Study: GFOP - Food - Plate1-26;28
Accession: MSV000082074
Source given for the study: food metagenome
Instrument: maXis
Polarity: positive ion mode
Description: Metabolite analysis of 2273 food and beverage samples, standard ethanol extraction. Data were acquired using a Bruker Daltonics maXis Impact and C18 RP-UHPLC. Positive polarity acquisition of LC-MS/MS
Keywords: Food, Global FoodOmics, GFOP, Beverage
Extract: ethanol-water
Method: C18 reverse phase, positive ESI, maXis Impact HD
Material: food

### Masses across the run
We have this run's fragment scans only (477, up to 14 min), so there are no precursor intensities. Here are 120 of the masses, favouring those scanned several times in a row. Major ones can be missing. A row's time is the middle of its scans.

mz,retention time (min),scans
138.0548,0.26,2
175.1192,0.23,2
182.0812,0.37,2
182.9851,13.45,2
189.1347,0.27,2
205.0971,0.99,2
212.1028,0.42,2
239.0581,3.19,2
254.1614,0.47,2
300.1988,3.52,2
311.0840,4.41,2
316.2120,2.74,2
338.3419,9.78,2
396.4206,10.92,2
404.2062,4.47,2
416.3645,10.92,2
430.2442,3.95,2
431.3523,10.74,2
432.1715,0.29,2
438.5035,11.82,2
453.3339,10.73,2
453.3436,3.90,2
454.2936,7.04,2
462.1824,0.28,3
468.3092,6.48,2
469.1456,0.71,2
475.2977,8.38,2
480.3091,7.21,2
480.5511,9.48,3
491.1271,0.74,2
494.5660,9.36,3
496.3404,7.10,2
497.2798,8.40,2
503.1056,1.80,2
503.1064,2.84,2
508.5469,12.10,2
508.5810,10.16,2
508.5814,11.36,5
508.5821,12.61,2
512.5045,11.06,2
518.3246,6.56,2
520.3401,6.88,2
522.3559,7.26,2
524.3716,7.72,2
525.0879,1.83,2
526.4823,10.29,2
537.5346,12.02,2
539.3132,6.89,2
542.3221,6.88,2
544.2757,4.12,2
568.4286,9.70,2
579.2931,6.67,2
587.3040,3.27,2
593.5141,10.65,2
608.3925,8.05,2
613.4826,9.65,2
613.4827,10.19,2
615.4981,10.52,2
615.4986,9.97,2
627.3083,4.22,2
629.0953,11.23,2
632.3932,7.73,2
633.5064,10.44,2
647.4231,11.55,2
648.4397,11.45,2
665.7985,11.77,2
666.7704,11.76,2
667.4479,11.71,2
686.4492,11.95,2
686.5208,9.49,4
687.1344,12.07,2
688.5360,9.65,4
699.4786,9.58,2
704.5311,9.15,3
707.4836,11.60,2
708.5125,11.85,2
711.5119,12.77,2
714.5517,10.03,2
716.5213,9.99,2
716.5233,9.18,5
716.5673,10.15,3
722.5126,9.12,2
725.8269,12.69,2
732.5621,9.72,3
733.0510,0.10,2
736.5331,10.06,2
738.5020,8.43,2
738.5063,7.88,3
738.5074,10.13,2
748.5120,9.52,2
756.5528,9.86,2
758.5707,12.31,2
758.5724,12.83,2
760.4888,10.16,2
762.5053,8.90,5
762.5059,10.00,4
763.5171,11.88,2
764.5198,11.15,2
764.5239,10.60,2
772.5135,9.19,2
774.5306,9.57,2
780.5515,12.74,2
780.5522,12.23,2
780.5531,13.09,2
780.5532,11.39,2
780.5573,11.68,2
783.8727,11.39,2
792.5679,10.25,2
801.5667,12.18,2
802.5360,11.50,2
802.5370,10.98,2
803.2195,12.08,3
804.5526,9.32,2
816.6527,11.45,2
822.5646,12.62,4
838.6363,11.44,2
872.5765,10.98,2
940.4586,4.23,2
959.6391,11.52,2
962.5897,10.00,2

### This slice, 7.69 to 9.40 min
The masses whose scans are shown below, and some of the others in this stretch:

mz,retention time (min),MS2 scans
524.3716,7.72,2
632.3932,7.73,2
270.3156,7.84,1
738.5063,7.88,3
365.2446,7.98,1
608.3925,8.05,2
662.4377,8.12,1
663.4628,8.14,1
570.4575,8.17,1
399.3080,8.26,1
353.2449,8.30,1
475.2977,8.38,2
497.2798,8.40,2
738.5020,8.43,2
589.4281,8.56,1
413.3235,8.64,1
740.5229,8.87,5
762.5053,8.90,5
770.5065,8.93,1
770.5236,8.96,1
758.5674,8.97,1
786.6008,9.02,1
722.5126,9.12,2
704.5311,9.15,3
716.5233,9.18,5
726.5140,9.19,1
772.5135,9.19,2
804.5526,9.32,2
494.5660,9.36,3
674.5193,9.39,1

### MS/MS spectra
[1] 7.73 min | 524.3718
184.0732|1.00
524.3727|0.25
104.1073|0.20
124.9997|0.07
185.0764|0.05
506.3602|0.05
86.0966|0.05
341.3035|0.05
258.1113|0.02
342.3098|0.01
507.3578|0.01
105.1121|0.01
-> Level 3: LPC 18:0 | C26H54NO7P | [M+H]+. Branching and the place of the chain on the backbone are not determined.
Peak formulas, by exact mass:
- 86.0966 C5H12N+
- 104.1073 C5H14NO+
- 124.9997 C2H6O4P+
- 184.0732 C5H15NO4P+
- 341.3035 C21H41O3+
- 506.3602 C26H53NO6P+ (loss of H2O)
- 524.3727 C26H55NO7P+ precursor

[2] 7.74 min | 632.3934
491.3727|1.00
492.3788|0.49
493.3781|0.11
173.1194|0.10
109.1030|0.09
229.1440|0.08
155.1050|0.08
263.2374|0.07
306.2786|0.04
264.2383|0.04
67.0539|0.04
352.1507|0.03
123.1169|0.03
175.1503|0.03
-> Ion formula C32H59NO9P+; adduct and structure open. Estimated probability 0.97. Likely class: Glycerophospholipids.
Peak formulas, by exact mass:
- 229.1440 C12H21O4+
- 263.2374 C18H31O+
- 306.2786 C20H36NO+
- 491.3727 C30H51O5+

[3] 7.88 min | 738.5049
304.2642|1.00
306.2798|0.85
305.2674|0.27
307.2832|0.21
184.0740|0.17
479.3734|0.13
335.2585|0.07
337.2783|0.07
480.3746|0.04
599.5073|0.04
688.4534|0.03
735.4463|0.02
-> Likely formula C41H72NO8P ([M+H]+, ion C41H73NO8P+). Estimated probability 0.79.
Peak formulas, by exact mass:
- 184.0740 C5H15NO4P+
- 304.2642 C20H34NO+
- 306.2798 C20H36NO+
- 335.2585 C21H35O3+
- 479.3734 C29H51O5+

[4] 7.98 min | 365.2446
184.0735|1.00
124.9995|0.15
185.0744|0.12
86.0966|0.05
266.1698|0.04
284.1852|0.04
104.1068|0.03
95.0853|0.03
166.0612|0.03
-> Candidate ion formulas, none certain: C18H38O5P+, score 0.18. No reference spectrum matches.

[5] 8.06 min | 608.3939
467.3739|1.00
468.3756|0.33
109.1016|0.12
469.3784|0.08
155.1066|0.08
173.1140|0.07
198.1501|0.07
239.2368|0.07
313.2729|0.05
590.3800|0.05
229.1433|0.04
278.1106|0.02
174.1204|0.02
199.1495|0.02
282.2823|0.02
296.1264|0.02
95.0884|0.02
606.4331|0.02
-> Ion formula C30H59NO9P+; adduct and structure open. Estimated probability 1.00.
Peak formulas, by exact mass:
- 109.1016 C8H13+
- 155.1066 C9H15O2+
- 229.1433 C12H21O4+
- 239.2368 C16H31O+
- 313.2729 C19H37O3+
- 467.3739 C28H51O5+
- 590.3800 C30H57NO8P+ (loss of H2O)

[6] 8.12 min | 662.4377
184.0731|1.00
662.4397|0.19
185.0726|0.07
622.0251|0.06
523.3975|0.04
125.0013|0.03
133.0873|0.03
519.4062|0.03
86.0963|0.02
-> Likely the lipid PS O-28:2 (C34H64NO9P, [M+H]+). Estimated probability 0.74.
Peak formulas, by exact mass:
- 184.0731 C5H15NO4P+
- 662.4397 C34H65NO9P+ precursor

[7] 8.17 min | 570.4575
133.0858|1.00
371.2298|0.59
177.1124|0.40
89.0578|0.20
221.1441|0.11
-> Likely formula C29H60O9 ([M+NH4]+, ion C29H64NO9+). Estimated probability 0.74.
Peak formulas, by exact mass:
- 133.0858 C6H13O3+
- 177.1124 C8H17O4+

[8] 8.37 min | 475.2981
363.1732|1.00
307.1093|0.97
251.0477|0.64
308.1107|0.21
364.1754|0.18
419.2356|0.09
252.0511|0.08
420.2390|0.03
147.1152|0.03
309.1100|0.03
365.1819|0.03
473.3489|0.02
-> Likely formula C28H43O4P ([M+H]+, ion C28H44O4P+). Estimated probability 0.90.
Peak formulas, by exact mass:
- 251.0477 C12H12O4P+
- 307.1093 C16H20O4P+
- 363.1732 C20H28O4P+
- 419.2356 C24H36O4P+ (loss of C4H8)

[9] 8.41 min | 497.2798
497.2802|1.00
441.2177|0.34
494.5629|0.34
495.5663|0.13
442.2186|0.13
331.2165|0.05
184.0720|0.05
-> Comes out with scan 8, and the two masses fit one molecule, C28H43O4P, as [M+H]+ there and [M+Na]+ here. The ion is then C28H43NaO4P+.

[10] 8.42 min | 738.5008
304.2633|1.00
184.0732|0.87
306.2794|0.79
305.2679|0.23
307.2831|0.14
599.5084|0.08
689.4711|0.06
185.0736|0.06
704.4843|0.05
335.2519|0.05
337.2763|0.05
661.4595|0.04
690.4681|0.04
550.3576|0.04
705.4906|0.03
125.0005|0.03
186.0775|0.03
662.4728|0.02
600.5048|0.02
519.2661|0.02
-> Likely formula C39H74NO8P ([M+Na]+, ion C39H74NNaO8P+). This scan alone may not settle the call. Estimated probability 0.83.
Peak formulas, by exact mass:
- 304.2633 C20H34NO+
- 306.2794 C20H36NO+

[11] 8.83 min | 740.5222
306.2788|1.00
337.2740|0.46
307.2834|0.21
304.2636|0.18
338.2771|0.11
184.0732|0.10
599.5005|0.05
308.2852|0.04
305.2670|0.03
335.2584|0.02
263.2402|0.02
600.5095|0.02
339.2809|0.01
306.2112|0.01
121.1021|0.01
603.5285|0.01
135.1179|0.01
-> Ion formula C41H75NO8P+; adduct and structure open. Estimated probability 1.00.
Peak formulas, by exact mass:
- 184.0732 C5H15NO4P+
- 304.2636 C20H34NO+
- 306.2788 C20H36NO+
- 337.2740 C21H37O3+

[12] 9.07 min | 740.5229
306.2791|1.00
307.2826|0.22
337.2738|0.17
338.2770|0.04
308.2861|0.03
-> [M+H]+ of C41H74NO8P; probably LNAPE 18:2/N-18:2, CCCCCC=CCC=CCCCCCCCC(=O)NCCOP(=O)(O)OCC(O)COC(=O)CCCCCCCC=CCC=CCCCCC or a near isomer. Estimated probability 0.74.
Peak formulas, by exact mass:
- 306.2791 C20H36NO+
- 337.2738 C21H37O3+

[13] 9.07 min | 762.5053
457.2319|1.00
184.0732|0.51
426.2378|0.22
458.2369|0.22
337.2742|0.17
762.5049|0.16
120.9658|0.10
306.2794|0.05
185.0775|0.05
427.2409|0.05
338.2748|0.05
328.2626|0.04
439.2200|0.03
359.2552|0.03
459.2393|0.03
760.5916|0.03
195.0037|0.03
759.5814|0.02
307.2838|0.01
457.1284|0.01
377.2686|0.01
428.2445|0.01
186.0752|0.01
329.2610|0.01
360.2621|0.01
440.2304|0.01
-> Ion formula C41H74NNaO8P+; adduct and structure open. Estimated probability 0.93.
Peak formulas, by exact mass:
- 306.2794 C20H36NO+
- 328.2626 C22H34NO+
- 337.2742 C21H37O3+
- 426.2378 C20H38NNaO5P+
- 457.2319 C21H39NaO7P+
- 762.5049 C41H74NNaO8P+ precursor

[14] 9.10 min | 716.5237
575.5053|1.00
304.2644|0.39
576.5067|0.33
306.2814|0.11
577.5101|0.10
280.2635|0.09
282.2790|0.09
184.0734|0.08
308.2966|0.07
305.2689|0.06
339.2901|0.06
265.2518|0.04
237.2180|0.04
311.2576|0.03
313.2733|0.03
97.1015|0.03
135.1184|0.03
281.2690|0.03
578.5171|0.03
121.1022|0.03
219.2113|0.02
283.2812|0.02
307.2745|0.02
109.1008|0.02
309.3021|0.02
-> Ion formula C39H75NO8P+; adduct and structure open. Estimated probability 1.00.
Peak formulas, by exact mass:
- 184.0734 C5H15NO4P+
- 265.2518 C18H33O+
- 280.2635 C18H34NO+
- 282.2790 C18H36NO+
- 304.2644 C20H34NO+
- 339.2901 C21H39O3+
- 575.5053 C37H67O4+

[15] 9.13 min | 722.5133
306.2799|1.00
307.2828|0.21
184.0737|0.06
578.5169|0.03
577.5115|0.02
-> Tentatively LNAPE 18:2/N-18:2, CCCCCC=CCC=CCCCCCCCC(=O)NCCOP(=O)(O)OCC(O)COC(=O)CCCCCCCC=CCC=CCCCCC or a related isomer (C41H74NO8P, [M+H-H2O]+). Estimated probability 0.68.
Peak formulas, by exact mass:
- 184.0737 C5H15NO4P+
- 306.2799 C20H36NO+

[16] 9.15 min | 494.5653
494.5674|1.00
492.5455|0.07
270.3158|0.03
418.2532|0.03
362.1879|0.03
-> Best ion formula, uncertain: C34H72N+.

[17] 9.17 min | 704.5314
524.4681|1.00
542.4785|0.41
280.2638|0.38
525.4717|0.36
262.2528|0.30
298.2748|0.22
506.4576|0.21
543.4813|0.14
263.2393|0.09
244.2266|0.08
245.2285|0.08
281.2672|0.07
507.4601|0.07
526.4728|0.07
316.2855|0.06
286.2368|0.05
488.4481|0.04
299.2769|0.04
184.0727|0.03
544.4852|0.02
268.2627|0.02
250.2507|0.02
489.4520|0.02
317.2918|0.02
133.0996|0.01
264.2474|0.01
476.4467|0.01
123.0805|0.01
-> Tentatively the lipid HexCer 32:1;O4 (C38H73NO10, [M+H]+). Estimated probability 0.67.
Peak formulas, by exact mass:
- 244.2266 C14H30NO2+
- 262.2528 C18H32N+
- 280.2638 C18H34NO+
- 286.2368 C16H32NO3+
- 298.2748 C18H36NO2+
- 316.2855 C18H38NO3+
- 506.4576 C32H60NO3+
- 524.4681 C32H62NO4+
- 542.4785 C32H64NO5+

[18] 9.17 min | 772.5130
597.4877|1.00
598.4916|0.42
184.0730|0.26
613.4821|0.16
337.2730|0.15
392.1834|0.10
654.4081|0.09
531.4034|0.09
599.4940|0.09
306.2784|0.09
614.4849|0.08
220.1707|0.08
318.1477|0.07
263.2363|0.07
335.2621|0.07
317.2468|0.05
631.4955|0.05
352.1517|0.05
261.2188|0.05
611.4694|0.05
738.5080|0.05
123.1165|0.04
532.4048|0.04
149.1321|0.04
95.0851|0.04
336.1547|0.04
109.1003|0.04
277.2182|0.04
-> Best ion formula, uncertain: C41H75NO10P+. Estimated probability 0.86.
Peak formulas, by exact mass:
- 95.0851 C7H11+
- 109.1003 C8H13+
- 123.1165 C9H15+
- 149.1321 C11H17+
- 184.0730 C5H15NO4P+
- 263.2363 C18H31O+
- 306.2784 C20H36NO+
- 317.2468 C21H33O2+
- 337.2730 C21H37O3+
- 352.1517 C14H27NO7P+
- 392.1834 C17H31NO7P+
- 531.4034 C33H55O5+
- 611.4694 C39H63O5+
- 631.4955 C39H67O6+

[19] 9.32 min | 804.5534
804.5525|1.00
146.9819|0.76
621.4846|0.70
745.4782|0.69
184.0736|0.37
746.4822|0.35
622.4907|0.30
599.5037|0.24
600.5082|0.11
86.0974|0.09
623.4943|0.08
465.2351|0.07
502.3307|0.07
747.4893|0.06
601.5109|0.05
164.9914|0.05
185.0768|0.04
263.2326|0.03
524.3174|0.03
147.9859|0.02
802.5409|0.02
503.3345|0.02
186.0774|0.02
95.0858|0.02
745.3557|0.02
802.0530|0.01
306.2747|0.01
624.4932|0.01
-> Tentatively the lipid PC 36:4 (C44H80NO8P, [M+Na]+). Estimated probability 0.61.
Peak formulas, by exact mass:
- 146.9819 C2H5NaO4P+
- 164.9914 C2H7NaO5P+
- 502.3307 C26H49NO6P+
- 745.4782 C41H71NaO8P+ (loss of C3H9N)
- 804.5525 C44H80NNaO8P+ precursor

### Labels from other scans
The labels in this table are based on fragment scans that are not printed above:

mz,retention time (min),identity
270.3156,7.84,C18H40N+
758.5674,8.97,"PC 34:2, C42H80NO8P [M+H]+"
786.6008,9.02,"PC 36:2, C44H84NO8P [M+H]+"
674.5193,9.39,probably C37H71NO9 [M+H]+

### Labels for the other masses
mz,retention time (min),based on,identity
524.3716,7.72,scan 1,"LPC 18:0, C26H54NO7P [M+H]+"
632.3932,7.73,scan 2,C32H59NO9P+
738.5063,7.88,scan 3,probably C41H72NO8P [M+H]+
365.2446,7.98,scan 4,not assigned
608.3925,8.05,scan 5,C30H59NO9P+
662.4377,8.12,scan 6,"likely PS O-28:2, C34H64NO9P [M+H]+"
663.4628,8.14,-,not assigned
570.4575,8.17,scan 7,probably C29H60O9 [M+NH4]+
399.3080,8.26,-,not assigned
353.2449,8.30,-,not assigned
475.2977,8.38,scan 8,probably C28H43O4P [M+H]+
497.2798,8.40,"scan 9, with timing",probably [M+Na]+ of the molecule that gives 475.2977 (C28H43O4P)
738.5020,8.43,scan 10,probably C39H74NO8P [M+Na]+
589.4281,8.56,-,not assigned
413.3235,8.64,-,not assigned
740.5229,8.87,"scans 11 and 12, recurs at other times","likely LNAPE 18:2/N-18:2 or an isomer, C41H74NO8P [M+H]+ (perhaps background, or a peak's tail)"
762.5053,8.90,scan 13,C41H74NNaO8P+
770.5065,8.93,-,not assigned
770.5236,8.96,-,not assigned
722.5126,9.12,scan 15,"tentatively LNAPE 18:2/N-18:2 or an isomer, C41H74NO8P [M+H-H2O]+"
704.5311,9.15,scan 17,"tentatively HexCer 32:1;O4, C38H73NO10 [M+H]+"
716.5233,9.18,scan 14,C39H75NO8P+
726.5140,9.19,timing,probably [M+Na]+ of the molecule that gives 704.5311 (tentatively HexCer 32:1;O4)
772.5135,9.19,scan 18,tentatively C41H75NO10P+
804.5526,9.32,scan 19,"tentatively PC 36:4, C44H80NO8P [M+Na]+"
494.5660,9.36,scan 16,tentatively C34H72N+

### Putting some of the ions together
- At 8.38 min, 2 masses probably come from one molecule, C28H43O4P: 475.2977 [M+H]+ and 497.2798 [M+Na]+.
- At 9.15 min, 2 masses probably come from one molecule, tentatively HexCer 32:1;O4 (C38H73NO10): 704.5311 [M+H]+ and 726.5140 [M+Na]+.